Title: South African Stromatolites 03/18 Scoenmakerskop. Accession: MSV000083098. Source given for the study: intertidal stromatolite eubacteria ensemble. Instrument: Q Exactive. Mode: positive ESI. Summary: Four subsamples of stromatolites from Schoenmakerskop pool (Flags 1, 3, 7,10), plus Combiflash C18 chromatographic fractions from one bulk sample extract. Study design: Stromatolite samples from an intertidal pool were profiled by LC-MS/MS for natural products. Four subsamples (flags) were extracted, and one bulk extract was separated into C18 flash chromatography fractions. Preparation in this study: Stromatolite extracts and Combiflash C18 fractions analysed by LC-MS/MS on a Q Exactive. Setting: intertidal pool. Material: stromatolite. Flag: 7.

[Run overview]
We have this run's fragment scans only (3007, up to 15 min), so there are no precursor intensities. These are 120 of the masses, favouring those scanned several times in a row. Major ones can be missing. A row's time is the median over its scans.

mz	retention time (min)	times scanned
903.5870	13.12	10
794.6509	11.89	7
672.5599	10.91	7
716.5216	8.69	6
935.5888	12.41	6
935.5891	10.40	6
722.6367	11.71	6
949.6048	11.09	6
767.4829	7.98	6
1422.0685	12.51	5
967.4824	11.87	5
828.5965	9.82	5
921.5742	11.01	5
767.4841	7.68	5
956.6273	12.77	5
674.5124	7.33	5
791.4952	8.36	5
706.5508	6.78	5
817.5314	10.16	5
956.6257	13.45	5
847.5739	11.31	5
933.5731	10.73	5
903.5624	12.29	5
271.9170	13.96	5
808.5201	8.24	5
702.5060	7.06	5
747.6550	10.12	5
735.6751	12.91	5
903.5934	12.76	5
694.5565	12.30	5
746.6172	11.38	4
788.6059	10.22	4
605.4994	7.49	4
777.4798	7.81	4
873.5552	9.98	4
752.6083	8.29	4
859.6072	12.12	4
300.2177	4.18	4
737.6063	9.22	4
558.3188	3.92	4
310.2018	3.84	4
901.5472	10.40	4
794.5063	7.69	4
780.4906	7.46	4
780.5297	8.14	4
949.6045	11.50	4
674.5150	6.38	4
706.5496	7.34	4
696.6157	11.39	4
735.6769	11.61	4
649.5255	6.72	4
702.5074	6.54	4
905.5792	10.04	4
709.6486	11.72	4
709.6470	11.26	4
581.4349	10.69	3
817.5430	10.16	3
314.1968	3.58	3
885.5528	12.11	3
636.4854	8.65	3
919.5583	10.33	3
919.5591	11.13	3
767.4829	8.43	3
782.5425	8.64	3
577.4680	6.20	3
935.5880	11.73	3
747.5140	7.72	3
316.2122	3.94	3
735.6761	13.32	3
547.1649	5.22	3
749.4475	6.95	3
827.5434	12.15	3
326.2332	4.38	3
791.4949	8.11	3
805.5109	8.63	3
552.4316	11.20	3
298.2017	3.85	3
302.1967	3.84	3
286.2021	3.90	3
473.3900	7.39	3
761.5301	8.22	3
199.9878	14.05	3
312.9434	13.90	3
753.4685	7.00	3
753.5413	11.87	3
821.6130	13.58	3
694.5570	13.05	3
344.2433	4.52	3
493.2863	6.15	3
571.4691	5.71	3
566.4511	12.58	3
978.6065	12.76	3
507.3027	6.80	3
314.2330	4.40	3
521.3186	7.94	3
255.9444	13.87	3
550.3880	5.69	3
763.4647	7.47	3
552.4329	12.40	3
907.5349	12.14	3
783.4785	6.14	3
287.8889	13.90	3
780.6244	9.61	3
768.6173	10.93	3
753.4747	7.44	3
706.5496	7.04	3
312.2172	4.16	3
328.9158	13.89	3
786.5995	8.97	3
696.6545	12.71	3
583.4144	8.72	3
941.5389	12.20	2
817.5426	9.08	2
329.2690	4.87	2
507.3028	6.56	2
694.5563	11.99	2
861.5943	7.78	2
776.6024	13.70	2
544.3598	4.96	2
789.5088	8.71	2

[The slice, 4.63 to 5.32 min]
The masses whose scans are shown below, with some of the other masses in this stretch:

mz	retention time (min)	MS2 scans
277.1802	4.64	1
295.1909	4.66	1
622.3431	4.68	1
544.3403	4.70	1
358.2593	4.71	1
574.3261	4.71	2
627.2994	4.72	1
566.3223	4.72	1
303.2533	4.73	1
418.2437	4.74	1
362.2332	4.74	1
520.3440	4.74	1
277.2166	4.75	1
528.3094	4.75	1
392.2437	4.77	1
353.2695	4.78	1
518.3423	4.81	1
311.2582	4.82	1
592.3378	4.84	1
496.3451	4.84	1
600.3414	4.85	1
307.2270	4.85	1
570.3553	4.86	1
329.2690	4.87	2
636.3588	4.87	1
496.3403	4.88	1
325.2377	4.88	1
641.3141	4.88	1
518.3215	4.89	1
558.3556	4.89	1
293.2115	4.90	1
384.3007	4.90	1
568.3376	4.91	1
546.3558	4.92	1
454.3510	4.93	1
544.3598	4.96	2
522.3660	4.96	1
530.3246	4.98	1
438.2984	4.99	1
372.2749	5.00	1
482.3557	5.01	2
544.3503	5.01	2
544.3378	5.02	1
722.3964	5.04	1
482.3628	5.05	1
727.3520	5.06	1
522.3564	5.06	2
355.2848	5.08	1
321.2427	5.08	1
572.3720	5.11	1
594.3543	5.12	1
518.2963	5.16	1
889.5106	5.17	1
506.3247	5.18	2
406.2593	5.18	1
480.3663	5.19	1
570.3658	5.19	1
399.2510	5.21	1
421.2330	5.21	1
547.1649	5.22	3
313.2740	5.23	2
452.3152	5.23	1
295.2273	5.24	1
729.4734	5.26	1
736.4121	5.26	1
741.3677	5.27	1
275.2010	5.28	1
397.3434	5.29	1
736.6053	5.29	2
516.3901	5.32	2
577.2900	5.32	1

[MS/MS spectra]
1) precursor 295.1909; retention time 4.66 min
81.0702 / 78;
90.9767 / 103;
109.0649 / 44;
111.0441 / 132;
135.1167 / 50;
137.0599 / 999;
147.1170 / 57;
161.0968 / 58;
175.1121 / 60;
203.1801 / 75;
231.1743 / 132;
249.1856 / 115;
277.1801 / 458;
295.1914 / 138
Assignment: Ion formula C17H27O4+; adduct and structure open.
Peaks:
- 81.0702 C6H9+
- 109.0649 C7H9O+
- 111.0441 C6H7O2+
- 135.1167 C10H15+
- 137.0599 C8H9O2+
- 147.1170 C11H15+
- 161.0968 C11H13O+
- 175.1121 C12H15O+
- 203.1801 C15H23+ (C2H4O4 lost)
- 231.1743 C16H23O+ (CH2O2 + H2O lost)
- 249.1856 C16H25O2+ (CH2O2 lost)
- 277.1801 C17H25O3+ (H2O lost)
- 295.1914 C17H27O4+ precursor

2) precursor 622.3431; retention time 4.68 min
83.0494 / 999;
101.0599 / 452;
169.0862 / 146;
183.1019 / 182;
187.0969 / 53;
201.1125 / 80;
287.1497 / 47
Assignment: Ion C29H52NO13+, likely [M+NH4]+ of C29H48O13; structure open. Likely class: Carboxylic acids and derivatives.
Peaks:
- 83.0494 C5H7O+
- 101.0599 C5H9O2+
- 169.0862 C9H13O3+
- 183.1019 C10H15O3+
- 187.0969 C9H15O4+
- 201.1125 C10H17O4+
- 287.1497 C14H23O6+

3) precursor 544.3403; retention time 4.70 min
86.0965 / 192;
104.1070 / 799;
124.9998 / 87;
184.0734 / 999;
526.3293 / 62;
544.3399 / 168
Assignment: Lipid: LPC 20:4 (C28H50NO7P, [M+H]+). The chain is known only by its carbons and double bonds.
Peaks:
- 86.0965 C5H12N+
- 104.1070 C5H14NO+
- 124.9998 C2H6O4P+
- 184.0734 C5H15NO4P+
- 526.3293 C28H49NO6P+ (H2O lost)
- 544.3399 C28H51NO7P+ precursor

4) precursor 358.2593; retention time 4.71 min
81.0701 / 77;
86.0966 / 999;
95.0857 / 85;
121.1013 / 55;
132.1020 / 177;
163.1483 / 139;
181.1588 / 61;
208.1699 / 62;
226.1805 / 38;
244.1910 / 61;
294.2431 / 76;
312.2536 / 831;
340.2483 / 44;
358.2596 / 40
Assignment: Level 3: related to the [M+H]+ ion of 3-hydroxylauroyl leucine, CCCCCCCCCC(O)CC(=O)NC(CC(C)C)C(=O)O, with +CO (+27.9949 Da). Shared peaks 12, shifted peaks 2. That gives C19H35NO5 ([M+H]+). The link is tentative.
Peaks:
- 81.0701 C6H9+
- 86.0966 C5H12N+
- 95.0857 C7H11+
- 121.1013 C9H13+
- 132.1020 C6H14NO2+
- 163.1483 C12H19+
- 181.1588 C12H21O+
- 294.2431 C18H32NO2+ (CH2O2 + H2O lost)
- 312.2536 C18H34NO3+ (CH2O2 lost)
- 340.2483 C19H34NO4+ (H2O lost)
- 358.2596 C19H36NO5+ precursor

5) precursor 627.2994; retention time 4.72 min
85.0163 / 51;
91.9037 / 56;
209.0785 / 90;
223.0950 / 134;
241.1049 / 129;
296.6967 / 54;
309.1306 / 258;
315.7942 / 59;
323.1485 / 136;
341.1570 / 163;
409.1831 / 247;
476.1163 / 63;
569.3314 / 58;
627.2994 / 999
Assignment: Elutes with scan 2, and together they fit one molecule, C29H48O13, as [M+NH4]+ there and [M+Na]+ here. The ion is then C29H48NaO13+.
Peaks:
- 209.0785 C9H14NaO4+
- 223.0950 C10H16NaO4+
- 241.1049 C10H18NaO5+
- 309.1306 C14H22NaO6+
- 323.1485 C17H23O6+
- 341.1570 C15H26NaO7+
- 409.1831 C19H30NaO8+
- 627.2994 C29H48NaO13+ precursor

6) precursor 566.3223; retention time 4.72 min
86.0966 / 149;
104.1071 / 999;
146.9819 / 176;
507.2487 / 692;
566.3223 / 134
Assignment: Elutes with scan 3, and together they fit one molecule, C28H50NO7P, as [M+H]+ there and [M+Na]+ here. Tentatively the lipid LPC 20:4 (C28H50NO7P, [M+Na]+).
Peaks:
- 86.0966 C5H12N+
- 104.1071 C5H14NO+
- 146.9819 C2H5NaO4P+
- 507.2487 C25H41NaO7P+ (C3H9N lost)
- 566.3223 C28H50NNaO7P+ precursor

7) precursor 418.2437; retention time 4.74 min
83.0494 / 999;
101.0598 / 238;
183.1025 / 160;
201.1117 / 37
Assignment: Ion C20H36NO8+, likely [M+NH4]+ of C20H32O8; structure open.
Peaks:
- 83.0494 C5H7O+
- 101.0598 C5H9O2+
- 183.1025 C10H15O3+
Possible structures for C20H32O8 [M+NH4]+ (probability):
- CCC1CC(=O)OC(CC)CC(=O)OC(CC)CC(=O)OC(CC)CC(=O)O1 0.41
- (AA-BD)2 cylic, O=C1CCCCC(=O)OCCCCOC(=O)CCCCC(=O)OCCCCO1 0.04
- not listed 0.55

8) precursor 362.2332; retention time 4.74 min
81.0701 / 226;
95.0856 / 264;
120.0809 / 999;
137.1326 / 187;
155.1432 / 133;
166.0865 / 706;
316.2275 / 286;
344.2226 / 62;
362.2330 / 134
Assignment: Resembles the [M+H]+ spectrum of 3-hydroxyundecanoyl phenylalanine (CCCCCCCCC(O)CC(=O)NC(Cc1ccccc1)C(=O)O, m/z 350.2326); the precursor differs by +C. (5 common, 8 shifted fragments) Likely C21H31NO4, observed as [M+H]+. The link is tentative.
Peaks:
- 81.0701 C6H9+
- 95.0856 C7H11+
- 120.0809 C8H10N+
- 166.0865 C9H12NO2+
- 316.2275 C20H30NO2+ (CH2O2 lost)
- 344.2226 C21H30NO3+ (H2O lost)
- 362.2330 C21H32NO4+ precursor

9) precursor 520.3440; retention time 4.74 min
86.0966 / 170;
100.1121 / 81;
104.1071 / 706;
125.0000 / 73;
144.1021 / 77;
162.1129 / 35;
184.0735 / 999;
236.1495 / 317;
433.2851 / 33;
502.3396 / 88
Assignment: Fragments with one fitting formula: 144.1021 C7H14NO2+, 104.1071 C5H14NO+, 100.1121 C6H14N+, 86.0966 C5H12N+. Often a marker: 104.1071 (choline); isomers are possible.

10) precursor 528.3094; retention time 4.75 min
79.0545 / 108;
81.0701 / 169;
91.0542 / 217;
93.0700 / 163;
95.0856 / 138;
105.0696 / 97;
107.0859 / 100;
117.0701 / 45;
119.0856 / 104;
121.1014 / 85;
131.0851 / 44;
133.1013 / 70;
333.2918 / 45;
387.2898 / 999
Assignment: [M+H]+ of LPE 22:5, C27H46NO7P (rule-based lipid annotation).
Peaks:
- 79.0545 C6H7+
- 81.0701 C6H9+
- 91.0542 C7H7+
- 93.0700 C7H9+
- 95.0856 C7H11+
- 105.0696 C8H9+
- 107.0859 C8H11+
- 117.0701 C9H9+
- 119.0856 C9H11+
- 121.1014 C9H13+
- 131.0851 C10H11+
- 133.1013 C10H13+
- 387.2898 C25H39O3+

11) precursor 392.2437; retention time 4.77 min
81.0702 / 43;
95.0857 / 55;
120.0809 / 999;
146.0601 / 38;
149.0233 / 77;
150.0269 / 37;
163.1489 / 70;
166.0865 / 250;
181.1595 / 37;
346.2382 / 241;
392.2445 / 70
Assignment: Ion C22H34NO5+, likely [M+H]+ of C22H33NO5; structure open. Likely class: Carboxylic acids and derivatives.
Peaks:
- 81.0702 C6H9+
- 95.0857 C7H11+
- 120.0809 C8H10N+
- 149.0233 C8H5O3+
- 163.1489 C12H19+
- 166.0865 C9H12NO2+
- 346.2382 C21H32NO3+ (CH2O2 lost)
- 392.2445 C22H34NO5+ precursor
Possible structures for C22H33NO5 [M+H]+ (probability):
- O=C(O)CCCCCCCCCCCC(=O)NC(Cc1ccccc1)C(=O)O (in silico) 0.12
- not listed 0.88

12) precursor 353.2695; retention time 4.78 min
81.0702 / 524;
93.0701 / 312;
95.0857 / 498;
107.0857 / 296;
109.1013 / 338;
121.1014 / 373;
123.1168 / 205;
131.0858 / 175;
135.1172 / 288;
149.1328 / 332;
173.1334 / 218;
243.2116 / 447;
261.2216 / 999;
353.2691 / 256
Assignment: Ion formula C21H37O4+; adduct and structure open. Likely class: Fatty Acyls.
Peaks:
- 81.0702 C6H9+
- 93.0701 C7H9+
- 95.0857 C7H11+
- 107.0857 C8H11+
- 109.1013 C8H13+
- 121.1014 C9H13+
- 123.1168 C9H15+
- 131.0858 C10H11+
- 135.1172 C10H15+
- 149.1328 C11H17+
- 173.1334 C13H17+
- 243.2116 C18H27+
- 261.2216 C18H29O+ (C3H8O3 lost)
- 353.2691 C21H37O4+ precursor

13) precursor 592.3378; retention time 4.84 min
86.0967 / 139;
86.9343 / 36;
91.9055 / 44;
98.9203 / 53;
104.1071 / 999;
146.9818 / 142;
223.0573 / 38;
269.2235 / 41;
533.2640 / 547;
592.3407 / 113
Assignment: Tentatively the lipid LPC 22:5 (C30H52NO7P, [M+Na]+).
Peaks:
- 86.0967 C5H12N+
- 104.1071 C5H14NO+
- 146.9818 C2H5NaO4P+
- 533.2640 C27H43NaO7P+ (C3H9N lost)
- 592.3407 C30H52NNaO7P+ precursor

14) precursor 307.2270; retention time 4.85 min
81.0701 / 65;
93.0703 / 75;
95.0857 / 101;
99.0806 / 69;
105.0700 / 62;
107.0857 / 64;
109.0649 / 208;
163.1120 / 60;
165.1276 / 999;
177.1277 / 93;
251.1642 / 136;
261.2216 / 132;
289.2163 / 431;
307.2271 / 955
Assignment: Ion formula C19H31O3+; adduct and structure open.
Peaks:
- 81.0701 C6H9+
- 93.0703 C7H9+
- 95.0857 C7H11+
- 99.0806 C6H11O+
- 105.0700 C8H9+
- 107.0857 C8H11+
- 109.0649 C7H9O+
- 163.1120 C11H15O+
- 165.1276 C11H17O+
- 177.1277 C12H17O+
- 251.1642 C15H23O3+ (C4H8 lost)
- 261.2216 C18H29O+ (CH2O2 lost)
- 289.2163 C19H29O2+ (H2O lost)
- 307.2271 C19H31O3+ precursor

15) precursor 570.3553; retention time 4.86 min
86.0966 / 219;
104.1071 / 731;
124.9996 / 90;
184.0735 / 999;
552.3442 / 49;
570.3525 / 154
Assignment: Comes out with scan 13, and the two masses fit one molecule, C30H52NO7P, as [M+Na]+ there and [M+H]+ here. lysophosphatidylcholine; LPC 22:5; C30H52NO7P; [M+H]+.
Peaks:
- 86.0966 C5H12N+
- 104.1071 C5H14NO+
- 124.9996 C2H6O4P+
- 184.0735 C5H15NO4P+
- 552.3442 C30H51NO6P+ (H2O lost)
- 570.3525 C30H53NO7P+ precursor

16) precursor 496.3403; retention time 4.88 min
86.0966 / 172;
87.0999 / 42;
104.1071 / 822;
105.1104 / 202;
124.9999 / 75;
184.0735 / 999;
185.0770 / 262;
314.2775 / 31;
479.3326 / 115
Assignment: Lipid: LPC 16:0 (C24H50NO7P, [M+H]+).
Peaks:
- 86.0966 C5H12N+
- 104.1071 C5H14NO+
- 124.9999 C2H6O4P+
- 184.0735 C5H15NO4P+

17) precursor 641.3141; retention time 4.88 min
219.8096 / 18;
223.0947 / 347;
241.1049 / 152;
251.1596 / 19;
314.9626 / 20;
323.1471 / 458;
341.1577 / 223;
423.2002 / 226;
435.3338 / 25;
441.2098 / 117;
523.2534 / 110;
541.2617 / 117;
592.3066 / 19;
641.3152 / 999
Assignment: Ion C30H50NaO13+, likely [M+Na]+ of C30H50O13; structure open. Likely class: Carboxylic acids and derivatives.
Peaks:
- 223.0947 C10H16NaO4+
- 241.1049 C10H18NaO5+
- 323.1471 C15H24NaO6+
- 341.1577 C15H26NaO7+
- 435.3338 C23H47O7+
- 441.2098 C20H34NaO9+
- 541.2617 C25H42NaO11+
- 641.3152 C30H50NaO13+ precursor

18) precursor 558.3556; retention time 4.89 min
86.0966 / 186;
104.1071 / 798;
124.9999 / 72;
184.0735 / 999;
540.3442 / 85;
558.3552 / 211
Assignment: Lipid: LPC 21:4 (C29H52NO7P, [M+H]+). Double-bond position and branching are not determined.
Peaks:
- 86.0966 C5H12N+
- 104.1071 C5H14NO+
- 124.9999 C2H6O4P+
- 184.0735 C5H15NO4P+
- 540.3442 C29H51NO6P+ (H2O lost)
- 558.3552 C29H53NO7P+ precursor

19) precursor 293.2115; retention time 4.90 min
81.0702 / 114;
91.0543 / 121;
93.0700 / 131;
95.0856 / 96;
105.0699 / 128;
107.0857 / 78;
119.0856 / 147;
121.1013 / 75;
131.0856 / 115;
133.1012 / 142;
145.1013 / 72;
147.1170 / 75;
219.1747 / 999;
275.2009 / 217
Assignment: Ion formula C18H29O3+; adduct and structure open.
Peaks:
- 81.0702 C6H9+
- 91.0543 C7H7+
- 93.0700 C7H9+
- 95.0856 C7H11+
- 105.0699 C8H9+
- 107.0857 C8H11+
- 119.0856 C9H11+
- 121.1013 C9H13+
- 131.0856 C10H11+
- 133.1012 C10H13+
- 145.1013 C11H13+
- 147.1170 C11H15+
- 219.1747 C15H23O+ (C3H6O2 lost)
- 275.2009 C18H27O2+ (H2O lost)

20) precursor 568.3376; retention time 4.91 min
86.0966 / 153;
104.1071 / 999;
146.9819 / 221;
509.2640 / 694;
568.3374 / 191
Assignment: Ion C28H52NNaO7P+, likely [M+Na]+ of C28H52NO7P; structure open. Likely class: Glycerophospholipids.
Peaks:
- 86.0966 C5H12N+
- 104.1071 C5H14NO+
- 146.9819 C2H5NaO4P+
- 509.2640 C25H43NaO7P+ (C3H9N lost)
- 568.3374 C28H52NNaO7P+ precursor

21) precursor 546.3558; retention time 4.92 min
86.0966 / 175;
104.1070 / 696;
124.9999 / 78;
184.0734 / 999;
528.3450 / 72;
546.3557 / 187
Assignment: Appears at about the same time as scan 20, and together they fit one molecule, C28H52NO7P, as [M+Na]+ there and [M+H]+ here. [M+H]+ of LPC 20:3, C28H52NO7P (rule-based lipid annotation).
Peaks:
- 86.0966 C5H12N+
- 104.1070 C5H14NO+
- 124.9999 C2H6O4P+
- 184.0734 C5H15NO4P+
- 528.3450 C28H51NO6P+ (H2O lost)
- 546.3557 C28H53NO7P+ precursor

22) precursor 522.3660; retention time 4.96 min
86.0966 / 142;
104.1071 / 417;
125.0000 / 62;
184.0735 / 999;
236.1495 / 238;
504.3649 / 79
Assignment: Fragments with one fitting formula: 104.1071 C5H14NO+, 86.0966 C5H12N+. Often a marker: 104.1071 (choline); isomers are possible.

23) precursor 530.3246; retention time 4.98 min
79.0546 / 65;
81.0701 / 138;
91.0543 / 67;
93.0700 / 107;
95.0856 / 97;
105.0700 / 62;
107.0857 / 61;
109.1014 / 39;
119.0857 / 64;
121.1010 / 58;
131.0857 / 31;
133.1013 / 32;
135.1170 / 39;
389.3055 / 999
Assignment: Lipid: LPE 22:4 (C27H48NO7P, [M+H]+). Double-bond position and branching are not determined.
Peaks:
- 79.0546 C6H7+
- 81.0701 C6H9+
- 91.0543 C7H7+
- 93.0700 C7H9+
- 95.0856 C7H11+
- 105.0700 C8H9+
- 107.0857 C8H11+
- 119.0857 C9H11+
- 121.1010 C9H13+
- 389.3055 C25H41O3+

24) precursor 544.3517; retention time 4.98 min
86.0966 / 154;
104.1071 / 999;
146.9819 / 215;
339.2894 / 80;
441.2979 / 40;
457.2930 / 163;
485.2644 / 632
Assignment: Fragments with one fitting formula: 104.1071 C5H14NO+, 86.0966 C5H12N+. Often a marker: 104.1071 (choline); isomers are possible.

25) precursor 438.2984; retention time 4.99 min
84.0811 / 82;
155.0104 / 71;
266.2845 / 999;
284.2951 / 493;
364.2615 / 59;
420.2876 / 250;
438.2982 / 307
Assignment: LPE O-16:1, C21H44NO6P, [M+H]+ (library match). Belongs to ether lysophosphatidylethanolamine.
Peaks:
- 84.0811 C5H10N+
- 155.0104 C3H8O5P+
- 266.2845 C18H36N+
- 284.2951 C18H38NO+
- 364.2615 C18H39NO4P+ (C3H6O2 lost)
- 420.2876 C21H43NO5P+ (H2O lost)
- 438.2982 C21H45NO6P+ precursor

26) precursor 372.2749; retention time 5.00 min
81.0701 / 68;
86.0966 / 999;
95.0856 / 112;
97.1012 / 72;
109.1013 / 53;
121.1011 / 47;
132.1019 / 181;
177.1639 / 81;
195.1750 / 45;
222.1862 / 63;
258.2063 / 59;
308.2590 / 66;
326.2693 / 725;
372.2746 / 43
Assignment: Ion C20H38NO5+, likely [M+H]+ of C20H37NO5; structure open. Likely class: Carboxylic acids and derivatives.
Peaks:
- 81.0701 C6H9+
- 86.0966 C5H12N+
- 95.0856 C7H11+
- 97.1012 C7H13+
- 109.1013 C8H13+
- 121.1011 C9H13+
- 132.1019 C6H14NO2+
- 177.1639 C13H21+
- 195.1750 C13H23O+
- 222.1862 C14H24NO+
- 258.2063 C14H28NO3+
- 308.2590 C19H34NO2+ (CH2O2 + H2O lost)
- 326.2693 C19H36NO3+ (CH2O2 lost)
- 372.2746 C20H38NO5+ precursor
Possible structures for C20H37NO5 [M+H]+ (probability):
- CC(C)CC(NC(=O)CCCCCCCCCCCCC(=O)O)C(=O)O (in silico) 0.11
- CCC(C)C(NC(=O)CCCCCCCCCCCCC(=O)O)C(=O)O (in silico) 0.10
- not listed 0.79

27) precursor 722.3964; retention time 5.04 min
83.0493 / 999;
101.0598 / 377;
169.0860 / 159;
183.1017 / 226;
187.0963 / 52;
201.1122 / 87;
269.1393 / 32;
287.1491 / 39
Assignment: Ion C34H60NO15+, likely [M+NH4]+ of C34H56O15; structure open. Likely class: Carboxylic acids and derivatives.
Peaks:
- 83.0493 C5H7O+
- 101.0598 C5H9O2+
- 169.0860 C9H13O3+
- 183.1017 C10H15O3+
- 187.0963 C9H15O4+
- 201.1122 C10H17O4+

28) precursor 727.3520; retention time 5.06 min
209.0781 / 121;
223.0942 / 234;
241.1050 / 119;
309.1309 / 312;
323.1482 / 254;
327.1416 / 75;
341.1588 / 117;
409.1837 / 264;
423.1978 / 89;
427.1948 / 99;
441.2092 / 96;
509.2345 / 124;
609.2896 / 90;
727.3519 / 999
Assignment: Comes out with scan 27, and the two masses fit one molecule, C34H56O15, as [M+NH4]+ there and [M+Na]+ here. The ion is then C34H56NaO15+.
Peaks:
- 209.0781 C9H14NaO4+
- 223.0942 C10H16NaO4+
- 241.1050 C10H18NaO5+
- 309.1309 C14H22NaO6+
- 327.1416 C14H24NaO7+
- 409.1837 C19H30NaO8+
- 423.1978 C20H32NaO8+
- 427.1948 C19H32NaO9+
- 441.2092 C20H34NaO9+
- 509.2345 C24H38NaO10+
- 727.3519 C34H56NaO15+ precursor

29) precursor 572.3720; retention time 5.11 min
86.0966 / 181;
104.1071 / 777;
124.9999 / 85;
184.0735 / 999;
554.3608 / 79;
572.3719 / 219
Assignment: lysophosphatidylcholine; LPC 22:4; C30H54NO7P; [M+H]+.
Peaks:
- 86.0966 C5H12N+
- 104.1071 C5H14NO+
- 124.9999 C2H6O4P+
- 184.0735 C5H15NO4P+
- 554.3608 C30H53NO6P+ (H2O lost)
- 572.3719 C30H55NO7P+ precursor

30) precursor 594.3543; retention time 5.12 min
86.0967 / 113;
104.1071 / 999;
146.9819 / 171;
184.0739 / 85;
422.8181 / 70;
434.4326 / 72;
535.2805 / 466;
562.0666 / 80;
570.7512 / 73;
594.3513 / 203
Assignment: Elutes with scan 29, and together they fit one molecule, C30H54NO7P, as [M+H]+ there and [M+Na]+ here. The ion is then C30H54NNaO7P+.
Peaks:
- 86.0967 C5H12N+
- 104.1071 C5H14NO+
- 146.9819 C2H5NaO4P+
- 535.2805 C27H45NaO7P+ (C3H9N lost)
- 594.3513 C30H54NNaO7P+ precursor

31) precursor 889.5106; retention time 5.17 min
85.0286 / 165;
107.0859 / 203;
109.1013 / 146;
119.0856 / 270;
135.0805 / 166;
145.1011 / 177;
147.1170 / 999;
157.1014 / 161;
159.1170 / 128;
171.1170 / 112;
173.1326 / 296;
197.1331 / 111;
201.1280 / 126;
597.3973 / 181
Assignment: Ion C52H73O12+, likely [M+H]+ of C52H72O12; structure open. Likely class: Prenol lipids.
Peaks:
- 85.0286 C4H5O2+
- 107.0859 C8H11+
- 109.1013 C8H13+
- 119.0856 C9H11+
- 135.0805 C9H11O+
- 145.1011 C11H13+
- 147.1170 C11H15+
- 157.1014 C12H13+
- 159.1170 C12H15+
- 171.1170 C13H15+
- 173.1326 C13H17+
- 197.1331 C15H17+
- 201.1280 C14H17O+
Possible structures for C52H72O12 [M+H]+ (probability):
- astaxanthin dirhamnoside, CC(C=CC=C(C)C=CC1=C(C)C(=O)C(OC2OC(C)C(O)C(O)C2O)CC1(C)C)=CC=CC=C(C)C=CC=C(C)C=CC1=C(C)C(=O)C(OC2OC(C)C(O)C(O)C2O)CC1(C)C 0.19
- not listed 0.81

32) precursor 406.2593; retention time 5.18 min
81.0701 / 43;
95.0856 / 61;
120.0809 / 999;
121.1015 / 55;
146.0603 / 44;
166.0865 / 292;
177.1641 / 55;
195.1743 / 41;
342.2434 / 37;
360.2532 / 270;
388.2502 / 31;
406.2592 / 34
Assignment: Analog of 3-hydroxytetradecanoyl phenylalanine (CCCCCCCCCCCC(O)CC(=O)NC(Cc1ccccc1)C(=O)O); mass difference +13.9793, +O -H2. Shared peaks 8, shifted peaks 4. So [M+H]+ of C23H35NO5. Likely change: CH2 oxidized to a carbonyl. The scaffold is a hypothesis.
Peaks:
- 81.0701 C6H9+
- 95.0856 C7H11+
- 120.0809 C8H10N+
- 121.1015 C9H13+
- 146.0603 C9H8NO+
- 166.0865 C9H12NO2+
- 342.2434 C22H32NO2+ (CH2O2 + H2O lost)
- 360.2532 C22H34NO3+ (CH2O2 lost)
- 388.2502 C23H34NO4+ (H2O lost)
- 406.2592 C23H36NO5+ precursor

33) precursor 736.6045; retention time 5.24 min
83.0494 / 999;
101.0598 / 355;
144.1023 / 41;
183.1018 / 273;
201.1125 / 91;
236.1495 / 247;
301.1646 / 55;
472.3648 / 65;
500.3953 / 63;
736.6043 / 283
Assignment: Fragments with one fitting formula: 101.0598 C5H9O2+, 83.0494 C5H7O+.

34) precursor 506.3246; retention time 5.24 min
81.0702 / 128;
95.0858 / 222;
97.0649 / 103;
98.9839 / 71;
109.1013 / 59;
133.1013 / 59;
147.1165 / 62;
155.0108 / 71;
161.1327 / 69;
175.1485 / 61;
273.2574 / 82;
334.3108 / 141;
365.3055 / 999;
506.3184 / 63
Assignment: Level 3: LPE 20:2 | C25H48NO7P | [M+H]+. Double-bond position and branching are not determined.
Peaks:
- 81.0702 C6H9+
- 95.0858 C7H11+
- 97.0649 C6H9O+
- 98.9839 H4O4P+
- 109.1013 C8H13+
- 133.1013 C10H13+
- 147.1165 C11H15+
- 155.0108 C3H8O5P+
- 161.1327 C12H17+
- 175.1485 C13H19+
- 273.2574 C20H33+
- 334.3108 C22H40NO+
- 365.3055 C23H41O3+

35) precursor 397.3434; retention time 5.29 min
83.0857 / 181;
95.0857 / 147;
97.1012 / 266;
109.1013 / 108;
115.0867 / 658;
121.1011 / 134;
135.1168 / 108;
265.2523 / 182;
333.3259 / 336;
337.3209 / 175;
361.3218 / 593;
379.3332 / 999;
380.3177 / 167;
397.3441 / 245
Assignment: Ion C23H45N2O3+, likely [M+H]+ of C23H44N2O3; structure open. Likely class: Carboxylic acids and derivatives.
Peaks:
- 83.0857 C6H11+
- 95.0857 C7H11+
- 97.1012 C7H13+
- 109.1013 C8H13+
- 115.0867 C5H11N2O+
- 121.1011 C9H13+
- 135.1168 C10H15+
- 265.2523 C18H33O+
- 333.3259 C22H41N2+ (CH2O2 + H2O lost)
- 337.3209 C21H41N2O+ (C2H4O2 lost)
- 361.3218 C23H41N2O+ (2 H2O lost)
- 379.3332 C23H43N2O2+ (H2O lost)
- 380.3177 C23H42NO3+ (NH3 lost)
- 397.3441 C23H45N2O3+ precursor

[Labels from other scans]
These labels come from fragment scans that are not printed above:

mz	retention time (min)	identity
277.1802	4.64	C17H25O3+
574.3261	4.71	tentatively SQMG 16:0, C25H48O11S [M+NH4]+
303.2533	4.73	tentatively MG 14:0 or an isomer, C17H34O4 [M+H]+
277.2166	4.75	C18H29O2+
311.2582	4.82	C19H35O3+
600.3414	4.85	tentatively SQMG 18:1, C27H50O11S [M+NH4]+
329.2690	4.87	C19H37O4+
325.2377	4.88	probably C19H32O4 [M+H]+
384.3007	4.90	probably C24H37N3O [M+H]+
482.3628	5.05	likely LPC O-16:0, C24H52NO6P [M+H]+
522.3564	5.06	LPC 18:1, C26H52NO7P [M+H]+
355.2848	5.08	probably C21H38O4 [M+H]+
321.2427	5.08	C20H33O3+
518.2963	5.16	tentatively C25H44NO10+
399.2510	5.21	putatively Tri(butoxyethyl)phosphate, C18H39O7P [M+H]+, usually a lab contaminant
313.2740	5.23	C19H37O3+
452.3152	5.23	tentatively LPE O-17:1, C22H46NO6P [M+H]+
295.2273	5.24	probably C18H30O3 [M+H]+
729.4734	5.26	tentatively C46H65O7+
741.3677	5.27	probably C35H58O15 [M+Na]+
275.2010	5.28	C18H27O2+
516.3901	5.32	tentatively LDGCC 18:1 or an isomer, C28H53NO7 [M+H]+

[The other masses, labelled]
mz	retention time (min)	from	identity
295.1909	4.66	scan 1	C17H27O4+
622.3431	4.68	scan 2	probably C29H48O13 [M+NH4]+
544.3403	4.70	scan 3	LPC 20:4, C28H50NO7P [M+H]+
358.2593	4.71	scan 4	probably C19H35NO5 [M+H]+
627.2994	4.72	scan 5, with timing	probably [M+Na]+ of the molecule that gives 622.3431 (C29H48O13)
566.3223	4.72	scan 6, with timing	probably [M+Na]+ of the molecule that gives 544.3403 (LPC 20:4)
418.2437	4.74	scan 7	probably C20H32O8 [M+NH4]+
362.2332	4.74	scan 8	probably C21H31NO4 [M+H]+
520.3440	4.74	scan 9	unknown
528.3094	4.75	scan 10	LPE 22:5, C27H46NO7P [M+H]+
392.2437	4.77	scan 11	probably C22H33NO5 [M+H]+
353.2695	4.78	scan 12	C21H37O4+
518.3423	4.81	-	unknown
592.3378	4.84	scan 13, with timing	probably [M+Na]+ of the molecule that gives 570.3553 (LPC 22:5)
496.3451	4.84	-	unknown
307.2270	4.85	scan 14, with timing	probably [M+H-H2O]+ of the molecule that gives 325.2377 (C19H32O4)
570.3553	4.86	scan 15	LPC 22:5, C30H52NO7P [M+H]+
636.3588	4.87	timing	probably [M+NH4]+ of the molecule that gives 641.3141 (C30H50O13)
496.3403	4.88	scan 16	LPC 16:0, C24H50NO7P [M+H]+
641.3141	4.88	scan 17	probably C30H50O13 [M+Na]+
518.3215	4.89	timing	probably [M+Na]+ of the molecule that gives 496.3403 (LPC 16:0)
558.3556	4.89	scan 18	LPC 21:4, C29H52NO7P [M+H]+
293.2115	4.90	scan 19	C18H29O3+
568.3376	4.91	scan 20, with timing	probably [M+Na]+ of the molecule that gives 546.3558 (LPC 20:3)
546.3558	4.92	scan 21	LPC 20:3, C28H52NO7P [M+H]+
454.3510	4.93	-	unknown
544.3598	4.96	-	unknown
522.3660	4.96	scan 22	unknown
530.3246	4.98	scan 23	LPE 22:4, C27H48NO7P [M+H]+
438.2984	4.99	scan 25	putatively LPE O-16:1, C21H44NO6P [M+H]+
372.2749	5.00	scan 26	probably C20H37NO5 [M+H]+
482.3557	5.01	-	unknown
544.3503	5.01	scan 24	unknown
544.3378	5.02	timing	probably [M+Na]+ of the molecule that gives 522.3564 (LPC 18:1)
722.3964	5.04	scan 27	probably C34H56O15 [M+NH4]+
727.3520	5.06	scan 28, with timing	probably [M+Na]+ of the molecule that gives 722.3964 (C34H56O15)
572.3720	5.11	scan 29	LPC 22:4, C30H54NO7P [M+H]+
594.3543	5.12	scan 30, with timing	probably [M+Na]+ of the molecule that gives 572.3720 (LPC 22:4)
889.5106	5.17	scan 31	probably C52H72O12 [M+H]+
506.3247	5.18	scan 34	LPE 20:2, C25H48NO7P [M+H]+
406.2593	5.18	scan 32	probably C23H35NO5 [M+H]+
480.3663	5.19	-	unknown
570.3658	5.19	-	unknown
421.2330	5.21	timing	probably [M+Na]+ of the molecule that gives 399.2510 (putatively Tri(butoxyethyl)phosphate), usually a lab contaminant
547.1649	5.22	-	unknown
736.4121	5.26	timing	probably [M+NH4]+ of the molecule that gives 741.3677 (C35H58O15)
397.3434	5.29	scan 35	probably C23H44N2O3 [M+H]+
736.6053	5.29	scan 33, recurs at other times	unknown (perhaps background, or a peak's tail)
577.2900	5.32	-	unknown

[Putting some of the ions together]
- At 4.68 min, 2 masses probably come from one molecule, C29H48O13: 622.3431 [M+NH4]+ and 627.2994 [M+Na]+.
- At 4.70 min, 2 masses probably come from one molecule, LPC 20:4 (C28H50NO7P): 544.3403 [M+H]+ and 566.3223 [M+Na]+.
- At 4.86 min, 2 masses probably come from one molecule, LPC 22:5 (C30H52NO7P): 570.3553 [M+H]+ and 592.3378 [M+Na]+.
- At 4.88 min, 2 masses probably come from one molecule, LPC 16:0 (C24H50NO7P): 496.3403 [M+H]+ and 518.3215 [M+Na]+.
- At 4.88 min, 2 masses probably come from one molecule, C19H32O4: 325.2377 [M+H]+ and 307.2270 [M+H-H2O]+.
- At 4.88 min, 2 masses probably come from one molecule, C30H50O13: 641.3141 [M+Na]+ and 636.3588 [M+NH4]+.
- At 4.92 min, 2 masses probably come from one molecule, LPC 20:3 (C28H52NO7P): 546.3558 [M+H]+ and 568.3376 [M+Na]+.
- At 5.04 min, 2 masses probably come from one molecule, C34H56O15: 722.3964 [M+NH4]+ and 727.3520 [M+Na]+.
- At 5.06 min, 2 masses probably come from one molecule, LPC 18:1 (C26H52NO7P): 522.3564 [M+H]+ and 544.3378 [M+Na]+.
- At 5.11 min, 2 masses probably come from one molecule, LPC 22:4 (C30H54NO7P): 572.3720 [M+H]+ and 594.3543 [M+Na]+.
- At 5.21 min, 2 masses probably come from one molecule, putatively Tri(butoxyethyl)phosphate (C18H39O7P), usually a lab contaminant: 399.2510 [M+H]+ and 421.2330 [M+Na]+.
- At 5.27 min, 2 masses probably come from one molecule, C35H58O15: 741.3677 [M+Na]+ and 736.4121 [M+NH4]+.